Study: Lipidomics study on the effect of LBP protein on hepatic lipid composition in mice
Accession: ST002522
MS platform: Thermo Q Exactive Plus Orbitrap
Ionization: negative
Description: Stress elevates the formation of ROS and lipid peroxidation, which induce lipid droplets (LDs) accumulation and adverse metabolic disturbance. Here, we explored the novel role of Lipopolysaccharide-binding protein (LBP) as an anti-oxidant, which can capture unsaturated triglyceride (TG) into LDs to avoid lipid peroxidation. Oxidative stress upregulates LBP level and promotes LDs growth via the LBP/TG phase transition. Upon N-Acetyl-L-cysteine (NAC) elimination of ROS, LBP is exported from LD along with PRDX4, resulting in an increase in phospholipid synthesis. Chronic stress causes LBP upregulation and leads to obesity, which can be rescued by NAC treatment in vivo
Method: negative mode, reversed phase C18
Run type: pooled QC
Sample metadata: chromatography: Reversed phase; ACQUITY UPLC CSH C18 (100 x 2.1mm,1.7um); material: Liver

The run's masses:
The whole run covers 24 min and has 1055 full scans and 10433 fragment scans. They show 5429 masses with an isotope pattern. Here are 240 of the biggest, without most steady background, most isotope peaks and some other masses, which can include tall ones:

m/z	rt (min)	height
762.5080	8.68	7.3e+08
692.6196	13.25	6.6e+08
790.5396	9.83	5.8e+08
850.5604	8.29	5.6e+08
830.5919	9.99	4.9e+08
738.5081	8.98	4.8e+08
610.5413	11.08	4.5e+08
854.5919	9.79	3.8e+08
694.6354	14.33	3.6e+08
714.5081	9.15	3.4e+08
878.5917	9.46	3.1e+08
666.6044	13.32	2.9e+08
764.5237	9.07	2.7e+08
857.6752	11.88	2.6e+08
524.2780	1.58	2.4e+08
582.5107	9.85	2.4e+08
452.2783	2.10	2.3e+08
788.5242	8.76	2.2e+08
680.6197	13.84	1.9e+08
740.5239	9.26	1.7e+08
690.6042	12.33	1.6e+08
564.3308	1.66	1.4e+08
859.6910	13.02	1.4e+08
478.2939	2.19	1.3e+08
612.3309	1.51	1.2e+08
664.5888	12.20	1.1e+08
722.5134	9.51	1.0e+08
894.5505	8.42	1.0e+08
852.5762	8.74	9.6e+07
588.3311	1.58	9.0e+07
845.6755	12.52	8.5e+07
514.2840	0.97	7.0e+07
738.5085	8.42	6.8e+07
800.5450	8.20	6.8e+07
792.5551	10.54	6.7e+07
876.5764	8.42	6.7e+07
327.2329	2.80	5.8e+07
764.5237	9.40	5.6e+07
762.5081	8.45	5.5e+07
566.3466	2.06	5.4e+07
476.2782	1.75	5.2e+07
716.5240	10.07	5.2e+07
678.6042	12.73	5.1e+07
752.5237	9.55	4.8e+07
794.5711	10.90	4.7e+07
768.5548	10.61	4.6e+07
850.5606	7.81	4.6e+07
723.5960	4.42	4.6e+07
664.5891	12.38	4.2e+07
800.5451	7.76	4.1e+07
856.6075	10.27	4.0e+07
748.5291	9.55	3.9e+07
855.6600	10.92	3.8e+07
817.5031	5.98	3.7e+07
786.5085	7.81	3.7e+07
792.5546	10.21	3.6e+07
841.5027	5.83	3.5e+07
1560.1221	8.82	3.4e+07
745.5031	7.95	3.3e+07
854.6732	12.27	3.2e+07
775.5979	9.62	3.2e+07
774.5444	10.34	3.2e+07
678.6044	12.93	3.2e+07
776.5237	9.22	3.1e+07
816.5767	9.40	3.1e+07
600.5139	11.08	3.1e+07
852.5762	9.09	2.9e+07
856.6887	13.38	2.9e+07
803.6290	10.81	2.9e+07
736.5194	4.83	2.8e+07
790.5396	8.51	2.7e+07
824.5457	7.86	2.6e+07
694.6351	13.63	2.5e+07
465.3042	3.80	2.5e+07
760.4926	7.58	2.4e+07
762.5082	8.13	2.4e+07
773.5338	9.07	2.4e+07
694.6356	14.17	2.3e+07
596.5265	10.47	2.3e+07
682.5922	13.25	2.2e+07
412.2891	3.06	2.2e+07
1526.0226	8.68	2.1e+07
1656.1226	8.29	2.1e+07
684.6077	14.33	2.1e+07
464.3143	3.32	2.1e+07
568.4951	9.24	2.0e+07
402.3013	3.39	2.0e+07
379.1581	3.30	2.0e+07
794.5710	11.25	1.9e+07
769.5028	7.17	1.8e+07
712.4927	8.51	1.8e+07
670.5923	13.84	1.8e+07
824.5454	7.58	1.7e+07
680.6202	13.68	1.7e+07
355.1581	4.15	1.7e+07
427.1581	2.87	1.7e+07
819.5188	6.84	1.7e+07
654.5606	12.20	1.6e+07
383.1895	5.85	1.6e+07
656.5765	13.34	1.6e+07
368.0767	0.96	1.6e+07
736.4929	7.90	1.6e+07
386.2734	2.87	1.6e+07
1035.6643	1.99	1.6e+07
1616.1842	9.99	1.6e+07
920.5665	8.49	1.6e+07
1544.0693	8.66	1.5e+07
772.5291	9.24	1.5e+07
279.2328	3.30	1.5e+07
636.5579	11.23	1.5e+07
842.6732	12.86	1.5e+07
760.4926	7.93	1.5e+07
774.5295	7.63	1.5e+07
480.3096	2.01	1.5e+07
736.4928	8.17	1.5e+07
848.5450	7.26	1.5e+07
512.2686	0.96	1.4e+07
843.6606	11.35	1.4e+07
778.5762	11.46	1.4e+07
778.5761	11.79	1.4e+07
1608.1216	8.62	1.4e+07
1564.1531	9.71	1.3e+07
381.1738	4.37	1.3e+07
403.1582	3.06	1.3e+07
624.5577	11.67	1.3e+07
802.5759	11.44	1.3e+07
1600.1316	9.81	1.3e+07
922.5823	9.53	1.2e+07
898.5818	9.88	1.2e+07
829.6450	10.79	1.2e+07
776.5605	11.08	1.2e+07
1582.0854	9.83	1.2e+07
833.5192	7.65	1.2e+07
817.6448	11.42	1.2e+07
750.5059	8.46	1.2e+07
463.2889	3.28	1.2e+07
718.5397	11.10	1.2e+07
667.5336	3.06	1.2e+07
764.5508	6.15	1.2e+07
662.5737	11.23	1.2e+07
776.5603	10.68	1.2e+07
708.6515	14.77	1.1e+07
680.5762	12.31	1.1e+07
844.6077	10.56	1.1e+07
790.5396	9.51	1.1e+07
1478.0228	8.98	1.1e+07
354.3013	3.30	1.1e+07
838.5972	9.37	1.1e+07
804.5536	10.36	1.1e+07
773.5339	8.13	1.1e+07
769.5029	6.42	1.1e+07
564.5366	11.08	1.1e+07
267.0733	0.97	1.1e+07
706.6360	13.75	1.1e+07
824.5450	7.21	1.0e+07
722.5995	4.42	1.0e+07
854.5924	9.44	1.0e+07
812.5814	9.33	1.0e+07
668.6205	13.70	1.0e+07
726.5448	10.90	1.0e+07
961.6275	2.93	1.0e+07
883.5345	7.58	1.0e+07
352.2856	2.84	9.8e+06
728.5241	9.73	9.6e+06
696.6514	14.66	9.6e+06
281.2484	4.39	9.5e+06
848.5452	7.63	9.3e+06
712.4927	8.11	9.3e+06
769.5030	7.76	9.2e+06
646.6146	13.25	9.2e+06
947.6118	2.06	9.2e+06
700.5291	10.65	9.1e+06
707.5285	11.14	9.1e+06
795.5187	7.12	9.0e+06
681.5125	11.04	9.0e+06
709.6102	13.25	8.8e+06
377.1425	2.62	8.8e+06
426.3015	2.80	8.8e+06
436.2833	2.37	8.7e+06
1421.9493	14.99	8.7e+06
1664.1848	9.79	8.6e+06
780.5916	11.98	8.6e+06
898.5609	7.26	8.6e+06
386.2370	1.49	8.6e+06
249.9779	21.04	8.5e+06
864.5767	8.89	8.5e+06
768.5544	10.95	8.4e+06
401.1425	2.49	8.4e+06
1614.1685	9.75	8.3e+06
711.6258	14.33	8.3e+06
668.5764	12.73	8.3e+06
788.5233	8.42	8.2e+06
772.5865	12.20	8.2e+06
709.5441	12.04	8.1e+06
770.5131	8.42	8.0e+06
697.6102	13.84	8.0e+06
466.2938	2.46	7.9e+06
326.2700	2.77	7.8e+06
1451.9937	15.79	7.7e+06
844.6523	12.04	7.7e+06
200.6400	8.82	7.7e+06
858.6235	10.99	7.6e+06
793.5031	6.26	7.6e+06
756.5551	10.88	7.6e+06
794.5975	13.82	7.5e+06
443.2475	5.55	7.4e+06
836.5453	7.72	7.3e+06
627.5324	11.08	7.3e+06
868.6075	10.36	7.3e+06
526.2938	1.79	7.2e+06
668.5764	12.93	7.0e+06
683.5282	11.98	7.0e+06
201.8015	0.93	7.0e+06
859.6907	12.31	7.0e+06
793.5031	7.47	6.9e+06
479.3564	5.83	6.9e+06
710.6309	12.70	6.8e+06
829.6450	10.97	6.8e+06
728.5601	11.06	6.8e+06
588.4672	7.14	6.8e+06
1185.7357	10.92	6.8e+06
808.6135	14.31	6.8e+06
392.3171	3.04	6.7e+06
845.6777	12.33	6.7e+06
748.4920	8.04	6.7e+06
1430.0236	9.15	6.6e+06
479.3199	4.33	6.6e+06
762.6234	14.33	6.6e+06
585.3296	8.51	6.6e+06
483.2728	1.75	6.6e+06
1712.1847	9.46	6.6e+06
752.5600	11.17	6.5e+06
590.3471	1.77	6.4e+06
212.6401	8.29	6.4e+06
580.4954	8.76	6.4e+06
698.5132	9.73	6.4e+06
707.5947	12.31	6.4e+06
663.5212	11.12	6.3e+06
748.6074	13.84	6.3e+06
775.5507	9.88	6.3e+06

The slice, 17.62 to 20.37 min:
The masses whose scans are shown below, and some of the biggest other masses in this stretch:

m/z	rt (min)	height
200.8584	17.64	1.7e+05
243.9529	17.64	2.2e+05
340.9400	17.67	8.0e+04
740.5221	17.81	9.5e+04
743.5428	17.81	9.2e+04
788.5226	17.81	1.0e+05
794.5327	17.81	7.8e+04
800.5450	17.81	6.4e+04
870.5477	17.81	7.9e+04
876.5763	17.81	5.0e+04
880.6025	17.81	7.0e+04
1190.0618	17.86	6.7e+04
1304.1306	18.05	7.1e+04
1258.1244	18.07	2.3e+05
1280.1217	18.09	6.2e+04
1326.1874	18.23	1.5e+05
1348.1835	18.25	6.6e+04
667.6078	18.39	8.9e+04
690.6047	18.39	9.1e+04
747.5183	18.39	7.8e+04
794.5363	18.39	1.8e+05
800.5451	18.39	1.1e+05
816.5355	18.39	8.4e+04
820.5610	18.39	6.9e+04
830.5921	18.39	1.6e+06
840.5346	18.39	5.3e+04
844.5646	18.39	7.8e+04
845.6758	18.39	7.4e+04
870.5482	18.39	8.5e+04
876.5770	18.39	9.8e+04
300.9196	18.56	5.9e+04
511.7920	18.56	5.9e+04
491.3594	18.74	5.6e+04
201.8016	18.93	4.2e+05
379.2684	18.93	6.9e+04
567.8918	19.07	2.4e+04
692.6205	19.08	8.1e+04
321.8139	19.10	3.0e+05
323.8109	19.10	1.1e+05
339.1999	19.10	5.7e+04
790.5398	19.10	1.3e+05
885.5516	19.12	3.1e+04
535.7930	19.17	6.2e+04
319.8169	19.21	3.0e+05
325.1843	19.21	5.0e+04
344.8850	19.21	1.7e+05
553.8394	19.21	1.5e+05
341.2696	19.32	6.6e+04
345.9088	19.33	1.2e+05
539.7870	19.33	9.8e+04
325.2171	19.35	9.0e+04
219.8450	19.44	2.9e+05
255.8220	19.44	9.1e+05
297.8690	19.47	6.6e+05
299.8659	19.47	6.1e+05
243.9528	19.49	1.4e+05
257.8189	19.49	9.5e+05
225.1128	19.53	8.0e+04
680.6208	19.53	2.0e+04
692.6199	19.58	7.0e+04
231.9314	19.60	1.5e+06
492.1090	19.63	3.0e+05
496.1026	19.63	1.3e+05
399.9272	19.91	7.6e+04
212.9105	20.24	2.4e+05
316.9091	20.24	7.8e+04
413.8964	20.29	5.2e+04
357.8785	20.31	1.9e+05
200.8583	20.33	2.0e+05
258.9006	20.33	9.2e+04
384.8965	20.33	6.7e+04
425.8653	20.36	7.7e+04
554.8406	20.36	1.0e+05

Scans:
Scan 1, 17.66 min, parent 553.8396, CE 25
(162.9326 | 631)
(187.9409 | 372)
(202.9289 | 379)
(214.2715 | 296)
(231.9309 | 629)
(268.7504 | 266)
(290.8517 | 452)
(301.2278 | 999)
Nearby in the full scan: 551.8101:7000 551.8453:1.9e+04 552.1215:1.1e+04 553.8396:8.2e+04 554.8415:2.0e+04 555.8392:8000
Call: Reads as inorganic or metal-containing ion. Estimated probability 0.80.

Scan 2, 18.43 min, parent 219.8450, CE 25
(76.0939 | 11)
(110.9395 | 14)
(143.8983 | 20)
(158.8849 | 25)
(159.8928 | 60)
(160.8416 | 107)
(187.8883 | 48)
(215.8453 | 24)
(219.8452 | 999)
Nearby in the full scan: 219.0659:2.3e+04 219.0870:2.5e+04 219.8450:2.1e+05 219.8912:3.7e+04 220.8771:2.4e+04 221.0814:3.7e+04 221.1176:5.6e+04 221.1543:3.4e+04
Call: Reads as inorganic or metal-containing ion. Estimated probability 0.80.

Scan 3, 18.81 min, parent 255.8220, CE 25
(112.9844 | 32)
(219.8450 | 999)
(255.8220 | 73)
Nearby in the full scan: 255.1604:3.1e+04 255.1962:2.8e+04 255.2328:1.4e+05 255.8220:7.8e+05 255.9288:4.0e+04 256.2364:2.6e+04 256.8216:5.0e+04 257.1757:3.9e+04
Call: Reads as inorganic or metal-containing ion. This scan alone may not settle the call. Estimated probability 0.78.

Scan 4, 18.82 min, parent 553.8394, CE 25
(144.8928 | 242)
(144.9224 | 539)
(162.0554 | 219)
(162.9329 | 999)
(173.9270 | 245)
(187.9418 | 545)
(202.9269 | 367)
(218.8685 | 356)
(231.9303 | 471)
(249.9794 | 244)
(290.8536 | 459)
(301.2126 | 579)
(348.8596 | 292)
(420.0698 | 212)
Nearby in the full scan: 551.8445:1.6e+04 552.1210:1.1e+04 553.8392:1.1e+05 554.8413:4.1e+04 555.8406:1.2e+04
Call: Reads as inorganic or metal-containing ion. Estimated probability 0.65.

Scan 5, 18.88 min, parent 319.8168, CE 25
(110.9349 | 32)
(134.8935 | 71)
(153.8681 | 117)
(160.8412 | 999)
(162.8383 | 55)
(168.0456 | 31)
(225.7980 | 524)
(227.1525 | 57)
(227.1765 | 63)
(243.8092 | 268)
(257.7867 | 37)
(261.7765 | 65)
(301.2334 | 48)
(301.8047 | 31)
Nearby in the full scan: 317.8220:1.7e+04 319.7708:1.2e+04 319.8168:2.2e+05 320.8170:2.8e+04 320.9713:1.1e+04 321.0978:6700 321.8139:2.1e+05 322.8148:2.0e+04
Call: Reads as inorganic or metal-containing ion. Estimated probability 0.80.

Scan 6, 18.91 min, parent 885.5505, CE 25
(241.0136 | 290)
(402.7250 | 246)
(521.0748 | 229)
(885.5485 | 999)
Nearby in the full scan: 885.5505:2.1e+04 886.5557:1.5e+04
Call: C47H82O13P-; most likely C47H83O13P as [M-H]-. No structure assigned.

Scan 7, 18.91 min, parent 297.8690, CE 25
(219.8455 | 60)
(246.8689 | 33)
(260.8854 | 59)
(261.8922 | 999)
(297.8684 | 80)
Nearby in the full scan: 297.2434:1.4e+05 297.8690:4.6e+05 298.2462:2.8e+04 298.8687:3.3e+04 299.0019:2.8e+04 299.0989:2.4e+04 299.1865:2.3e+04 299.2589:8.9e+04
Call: Reads as inorganic or metal-containing ion. Estimated probability 0.80.

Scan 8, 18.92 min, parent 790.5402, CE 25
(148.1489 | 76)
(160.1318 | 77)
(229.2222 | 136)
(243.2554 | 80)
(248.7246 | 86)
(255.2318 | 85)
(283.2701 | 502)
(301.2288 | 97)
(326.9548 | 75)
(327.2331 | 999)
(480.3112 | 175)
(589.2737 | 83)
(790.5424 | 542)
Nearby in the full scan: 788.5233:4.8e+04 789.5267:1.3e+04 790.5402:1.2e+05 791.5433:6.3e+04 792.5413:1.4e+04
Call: C45H77NO8P-; most likely C45H78NO8P as [M-H]-. No structure assigned. Estimated probability 0.97.
Peak assignments: m/z 255.2318 C16H31O2-; m/z 327.2331 C22H31O2-; m/z 480.3112 C30H42NO4-; m/z 790.5424 C45H77NO8P- precursor

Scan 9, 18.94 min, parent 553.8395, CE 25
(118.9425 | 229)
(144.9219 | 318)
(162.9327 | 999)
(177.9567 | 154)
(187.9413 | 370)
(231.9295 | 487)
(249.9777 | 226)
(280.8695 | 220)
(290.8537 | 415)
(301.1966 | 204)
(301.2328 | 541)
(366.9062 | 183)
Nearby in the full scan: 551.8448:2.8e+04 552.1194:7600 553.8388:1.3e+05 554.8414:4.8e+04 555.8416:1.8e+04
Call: Reads as inorganic or metal-containing ion. Estimated probability 0.80.

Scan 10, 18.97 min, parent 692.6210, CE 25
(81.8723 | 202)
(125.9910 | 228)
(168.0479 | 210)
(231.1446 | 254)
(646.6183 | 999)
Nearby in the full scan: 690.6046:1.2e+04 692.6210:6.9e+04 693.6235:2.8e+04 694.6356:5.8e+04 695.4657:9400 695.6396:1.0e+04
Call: Best ion formula, uncertain: C43H82NO5-.

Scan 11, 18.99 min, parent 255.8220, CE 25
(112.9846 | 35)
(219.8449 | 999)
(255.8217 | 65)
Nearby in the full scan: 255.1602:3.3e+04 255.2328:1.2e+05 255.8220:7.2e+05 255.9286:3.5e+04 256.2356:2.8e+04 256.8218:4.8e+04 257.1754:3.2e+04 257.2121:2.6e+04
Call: Reads as inorganic or metal-containing ion. This scan alone may not settle the call. Estimated probability 0.78.

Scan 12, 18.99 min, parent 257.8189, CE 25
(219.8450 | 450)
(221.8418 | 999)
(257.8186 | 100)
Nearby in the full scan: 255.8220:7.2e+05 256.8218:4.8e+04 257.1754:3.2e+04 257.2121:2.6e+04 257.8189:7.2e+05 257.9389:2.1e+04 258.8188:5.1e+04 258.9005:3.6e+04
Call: Reads as inorganic or metal-containing ion. Estimated probability 0.80.

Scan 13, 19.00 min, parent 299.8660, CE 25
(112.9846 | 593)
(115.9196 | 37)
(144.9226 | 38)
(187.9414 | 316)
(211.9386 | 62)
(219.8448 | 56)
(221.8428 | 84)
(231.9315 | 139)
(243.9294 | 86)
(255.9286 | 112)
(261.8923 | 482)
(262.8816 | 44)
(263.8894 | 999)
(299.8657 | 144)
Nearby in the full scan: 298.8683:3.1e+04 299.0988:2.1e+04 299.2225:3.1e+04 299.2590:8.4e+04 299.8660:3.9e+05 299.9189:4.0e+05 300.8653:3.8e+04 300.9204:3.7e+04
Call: Reads as inorganic or metal-containing ion. Estimated probability 0.80. The spectrum may be mixed.

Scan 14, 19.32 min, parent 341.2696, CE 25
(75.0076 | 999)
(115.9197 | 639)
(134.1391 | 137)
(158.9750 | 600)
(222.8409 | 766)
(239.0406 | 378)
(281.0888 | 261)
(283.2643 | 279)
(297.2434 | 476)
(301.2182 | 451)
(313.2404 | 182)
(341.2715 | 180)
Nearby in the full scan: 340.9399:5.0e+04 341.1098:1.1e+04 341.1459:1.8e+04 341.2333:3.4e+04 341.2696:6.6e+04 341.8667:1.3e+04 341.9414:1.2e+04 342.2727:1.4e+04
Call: Best ion formula, uncertain: C20H37O4-. This ion alone may not settle the call. Much of the strong signal is not assigned to this ion. The spectrum may be mixed.

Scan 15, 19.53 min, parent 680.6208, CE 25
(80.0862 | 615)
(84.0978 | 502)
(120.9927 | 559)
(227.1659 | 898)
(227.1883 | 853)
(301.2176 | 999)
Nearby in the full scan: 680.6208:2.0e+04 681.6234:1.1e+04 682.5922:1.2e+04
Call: Best ion formula, uncertain: C42H82NO5-. This scan alone may not settle the call. Estimated probability 0.80.
Peak assignments: m/z 227.1659 C13H23O3-; m/z 301.2176 C20H29O2-

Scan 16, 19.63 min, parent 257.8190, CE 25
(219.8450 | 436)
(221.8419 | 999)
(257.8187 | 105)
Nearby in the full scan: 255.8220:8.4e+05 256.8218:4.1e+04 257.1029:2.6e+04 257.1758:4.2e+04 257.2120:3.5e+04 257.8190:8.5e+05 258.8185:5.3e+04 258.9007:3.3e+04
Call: Reads as inorganic or metal-containing ion. Estimated probability 0.80.

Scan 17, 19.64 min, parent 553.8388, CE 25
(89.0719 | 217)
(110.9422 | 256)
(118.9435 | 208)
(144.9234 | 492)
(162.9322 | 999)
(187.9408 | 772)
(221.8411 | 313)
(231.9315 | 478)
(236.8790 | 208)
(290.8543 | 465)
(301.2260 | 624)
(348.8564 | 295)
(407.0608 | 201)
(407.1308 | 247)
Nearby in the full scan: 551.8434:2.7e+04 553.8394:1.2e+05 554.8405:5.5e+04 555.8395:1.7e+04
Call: Reads as inorganic or metal-containing ion. Estimated probability 0.80.

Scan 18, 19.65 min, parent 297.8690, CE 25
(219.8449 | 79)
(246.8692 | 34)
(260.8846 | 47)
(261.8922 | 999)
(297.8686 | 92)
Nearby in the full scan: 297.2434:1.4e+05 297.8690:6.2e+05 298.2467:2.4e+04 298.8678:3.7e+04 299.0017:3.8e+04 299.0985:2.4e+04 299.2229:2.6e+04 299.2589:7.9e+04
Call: Reads as inorganic or metal-containing ion. Estimated probability 0.80.

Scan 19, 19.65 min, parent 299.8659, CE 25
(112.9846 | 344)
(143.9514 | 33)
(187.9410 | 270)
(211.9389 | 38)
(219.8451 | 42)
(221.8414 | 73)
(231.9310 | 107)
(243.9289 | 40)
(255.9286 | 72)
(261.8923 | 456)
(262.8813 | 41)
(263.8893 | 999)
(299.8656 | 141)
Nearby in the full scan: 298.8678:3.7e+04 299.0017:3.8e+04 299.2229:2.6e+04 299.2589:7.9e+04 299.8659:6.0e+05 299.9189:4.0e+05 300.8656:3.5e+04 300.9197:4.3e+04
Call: Reads as inorganic or metal-containing ion. Estimated probability 0.80.

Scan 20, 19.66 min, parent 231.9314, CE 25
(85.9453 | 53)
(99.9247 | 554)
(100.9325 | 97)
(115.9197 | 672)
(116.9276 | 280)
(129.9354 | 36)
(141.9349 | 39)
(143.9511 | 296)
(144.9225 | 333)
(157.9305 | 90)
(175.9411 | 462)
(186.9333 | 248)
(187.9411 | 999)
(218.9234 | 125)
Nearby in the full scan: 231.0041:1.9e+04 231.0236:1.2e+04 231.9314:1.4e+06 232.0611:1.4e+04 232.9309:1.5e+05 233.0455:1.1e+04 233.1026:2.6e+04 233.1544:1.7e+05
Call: Reads as inorganic or metal-containing ion. Estimated probability 0.80.

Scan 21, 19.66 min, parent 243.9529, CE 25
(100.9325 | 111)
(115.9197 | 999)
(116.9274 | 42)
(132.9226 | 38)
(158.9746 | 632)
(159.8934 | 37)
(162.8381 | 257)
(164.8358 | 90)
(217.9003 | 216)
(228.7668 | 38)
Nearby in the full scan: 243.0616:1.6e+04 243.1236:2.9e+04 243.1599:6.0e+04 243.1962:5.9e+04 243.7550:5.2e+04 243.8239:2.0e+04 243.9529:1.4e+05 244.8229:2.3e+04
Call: Reads as inorganic or metal-containing ion. Estimated probability 0.80.

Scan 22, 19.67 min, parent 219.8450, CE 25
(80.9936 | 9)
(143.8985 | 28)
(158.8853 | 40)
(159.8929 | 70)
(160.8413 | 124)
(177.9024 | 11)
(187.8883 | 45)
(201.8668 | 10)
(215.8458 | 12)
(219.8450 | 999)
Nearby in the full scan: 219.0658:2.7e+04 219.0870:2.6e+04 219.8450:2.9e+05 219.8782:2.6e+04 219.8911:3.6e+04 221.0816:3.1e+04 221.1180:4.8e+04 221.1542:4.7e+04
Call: Reads as inorganic or metal-containing ion. Estimated probability 0.80.

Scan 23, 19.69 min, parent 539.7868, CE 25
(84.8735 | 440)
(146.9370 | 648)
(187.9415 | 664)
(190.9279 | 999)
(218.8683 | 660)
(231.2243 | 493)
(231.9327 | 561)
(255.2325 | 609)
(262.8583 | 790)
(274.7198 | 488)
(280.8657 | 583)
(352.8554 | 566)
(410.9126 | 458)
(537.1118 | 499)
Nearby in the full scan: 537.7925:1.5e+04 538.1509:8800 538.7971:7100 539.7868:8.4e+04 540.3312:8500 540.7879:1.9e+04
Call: Reads as inorganic or metal-containing ion. Estimated probability 0.65.

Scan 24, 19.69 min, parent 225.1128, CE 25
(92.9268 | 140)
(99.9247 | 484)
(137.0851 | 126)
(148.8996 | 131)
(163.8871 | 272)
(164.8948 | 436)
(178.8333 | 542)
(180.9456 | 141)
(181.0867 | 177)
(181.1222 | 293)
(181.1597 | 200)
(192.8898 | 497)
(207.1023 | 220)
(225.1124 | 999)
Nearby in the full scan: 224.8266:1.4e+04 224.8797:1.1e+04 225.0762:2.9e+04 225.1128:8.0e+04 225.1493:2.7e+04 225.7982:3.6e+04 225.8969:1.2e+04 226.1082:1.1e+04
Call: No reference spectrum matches. No formula scored well. Mass differences fit H2O to 207.1023, CO2 to 181.1222. The spectrum may be mixed.

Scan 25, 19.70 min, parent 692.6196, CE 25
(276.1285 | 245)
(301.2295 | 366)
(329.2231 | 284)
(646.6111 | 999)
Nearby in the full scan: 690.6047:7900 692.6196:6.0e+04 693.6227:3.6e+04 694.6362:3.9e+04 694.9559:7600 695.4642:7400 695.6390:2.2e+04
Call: Best ion formula, uncertain: C43H82NO5-.

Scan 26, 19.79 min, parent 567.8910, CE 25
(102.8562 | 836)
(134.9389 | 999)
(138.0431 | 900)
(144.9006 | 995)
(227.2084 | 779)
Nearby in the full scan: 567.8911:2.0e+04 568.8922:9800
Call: Reads as inorganic or metal-containing ion. Estimated probability 0.65.

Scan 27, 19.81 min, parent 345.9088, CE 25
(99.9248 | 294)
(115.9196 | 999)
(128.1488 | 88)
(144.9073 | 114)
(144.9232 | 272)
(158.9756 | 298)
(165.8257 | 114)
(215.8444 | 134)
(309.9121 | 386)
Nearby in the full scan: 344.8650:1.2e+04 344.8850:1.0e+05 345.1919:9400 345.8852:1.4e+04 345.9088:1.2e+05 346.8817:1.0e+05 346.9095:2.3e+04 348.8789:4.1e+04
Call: Reads as inorganic or metal-containing ion. Estimated probability 0.80.

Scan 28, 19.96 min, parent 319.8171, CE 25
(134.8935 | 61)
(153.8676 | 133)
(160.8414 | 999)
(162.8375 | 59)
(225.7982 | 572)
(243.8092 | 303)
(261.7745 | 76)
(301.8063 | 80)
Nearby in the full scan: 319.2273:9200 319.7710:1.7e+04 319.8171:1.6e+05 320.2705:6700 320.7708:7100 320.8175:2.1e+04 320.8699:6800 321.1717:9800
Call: Reads as inorganic or metal-containing ion. Estimated probability 0.80.

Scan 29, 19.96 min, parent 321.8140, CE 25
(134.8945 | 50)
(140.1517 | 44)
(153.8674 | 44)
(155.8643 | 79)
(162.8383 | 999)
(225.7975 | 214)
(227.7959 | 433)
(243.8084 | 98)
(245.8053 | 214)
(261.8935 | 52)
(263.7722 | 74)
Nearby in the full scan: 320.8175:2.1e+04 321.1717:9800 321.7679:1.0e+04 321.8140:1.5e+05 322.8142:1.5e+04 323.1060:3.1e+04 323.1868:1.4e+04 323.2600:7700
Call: Reads as inorganic or metal-containing ion. Estimated probability 0.80.

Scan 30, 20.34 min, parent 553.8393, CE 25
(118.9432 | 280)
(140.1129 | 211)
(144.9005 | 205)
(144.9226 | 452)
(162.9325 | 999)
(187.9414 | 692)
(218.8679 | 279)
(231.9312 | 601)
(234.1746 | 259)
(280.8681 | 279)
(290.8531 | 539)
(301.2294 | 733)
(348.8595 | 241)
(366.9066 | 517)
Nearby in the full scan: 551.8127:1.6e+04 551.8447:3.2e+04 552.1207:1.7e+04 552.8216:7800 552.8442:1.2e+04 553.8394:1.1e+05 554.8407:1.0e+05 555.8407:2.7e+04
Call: Reads as inorganic or metal-containing ion. Estimated probability 0.80.

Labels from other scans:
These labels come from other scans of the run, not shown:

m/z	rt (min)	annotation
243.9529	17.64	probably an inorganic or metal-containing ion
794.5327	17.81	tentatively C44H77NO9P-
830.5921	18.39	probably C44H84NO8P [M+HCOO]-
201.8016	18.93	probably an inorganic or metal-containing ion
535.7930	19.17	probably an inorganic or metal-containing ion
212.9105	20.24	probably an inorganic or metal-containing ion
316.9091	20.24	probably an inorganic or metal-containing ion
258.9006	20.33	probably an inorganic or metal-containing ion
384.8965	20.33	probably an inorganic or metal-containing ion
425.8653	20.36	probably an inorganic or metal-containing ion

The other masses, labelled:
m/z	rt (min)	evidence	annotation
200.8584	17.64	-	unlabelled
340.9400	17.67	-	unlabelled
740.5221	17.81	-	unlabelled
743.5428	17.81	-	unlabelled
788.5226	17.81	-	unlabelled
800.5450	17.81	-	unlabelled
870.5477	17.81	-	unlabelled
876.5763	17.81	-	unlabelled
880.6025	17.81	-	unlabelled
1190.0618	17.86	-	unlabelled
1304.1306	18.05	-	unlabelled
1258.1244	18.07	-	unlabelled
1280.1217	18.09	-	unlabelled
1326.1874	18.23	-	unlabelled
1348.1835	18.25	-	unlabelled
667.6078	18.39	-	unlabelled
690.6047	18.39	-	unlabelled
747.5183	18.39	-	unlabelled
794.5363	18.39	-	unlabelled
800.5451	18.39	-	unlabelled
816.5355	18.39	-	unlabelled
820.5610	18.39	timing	probably [M+Cl]- of the molecule that gives 830.5921 (C44H84NO8P)
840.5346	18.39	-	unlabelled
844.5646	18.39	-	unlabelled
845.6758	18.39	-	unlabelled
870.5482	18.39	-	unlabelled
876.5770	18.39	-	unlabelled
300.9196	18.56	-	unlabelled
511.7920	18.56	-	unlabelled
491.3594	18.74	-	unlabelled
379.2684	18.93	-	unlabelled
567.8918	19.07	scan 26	probably an inorganic or metal-containing ion
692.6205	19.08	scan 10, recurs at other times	tentatively C43H82NO5- (perhaps background, or a peak's tail)
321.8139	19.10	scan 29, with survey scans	probably an isotope peak of 319.8169
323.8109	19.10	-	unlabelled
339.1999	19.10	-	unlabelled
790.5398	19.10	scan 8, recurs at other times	probably C45H78NO8P [M-H]- (perhaps background, or a peak's tail)
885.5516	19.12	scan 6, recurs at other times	probably C47H83O13P [M-H]- (perhaps background, or a peak's tail)
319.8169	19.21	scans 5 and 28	probably an inorganic or metal-containing ion
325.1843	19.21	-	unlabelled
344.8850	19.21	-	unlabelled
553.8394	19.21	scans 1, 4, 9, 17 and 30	probably an inorganic or metal-containing ion
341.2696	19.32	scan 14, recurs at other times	tentatively C20H37O4- (the spectrum may be mixed) (perhaps background, or a peak's tail)
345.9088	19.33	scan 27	probably an inorganic or metal-containing ion
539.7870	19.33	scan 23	probably an inorganic or metal-containing ion
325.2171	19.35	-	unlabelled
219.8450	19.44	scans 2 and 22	probably an inorganic or metal-containing ion
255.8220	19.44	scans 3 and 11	probably an inorganic or metal-containing ion
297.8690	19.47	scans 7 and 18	probably an inorganic or metal-containing ion
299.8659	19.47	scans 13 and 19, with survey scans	probably an isotope peak of 297.8690
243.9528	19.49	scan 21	probably an inorganic or metal-containing ion
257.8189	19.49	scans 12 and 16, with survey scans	probably an isotope peak of 255.8220
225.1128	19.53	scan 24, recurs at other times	unlabelled (perhaps background, or a peak's tail)
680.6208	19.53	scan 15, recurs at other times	tentatively C42H82NO5- (perhaps background, or a peak's tail)
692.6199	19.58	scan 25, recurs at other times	tentatively C43H82NO5- (perhaps background, or a peak's tail)
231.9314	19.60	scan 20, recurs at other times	probably an inorganic or metal-containing ion (perhaps background, or a peak's tail)
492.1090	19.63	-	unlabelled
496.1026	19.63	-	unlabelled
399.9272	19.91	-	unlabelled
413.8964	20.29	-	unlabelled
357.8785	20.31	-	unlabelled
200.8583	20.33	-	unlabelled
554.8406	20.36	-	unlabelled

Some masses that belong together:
- At 18.39 min, 2 masses probably come from one molecule, C44H84NO8P: 830.5921 [M+HCOO]- and 820.5610 [M+Cl]-.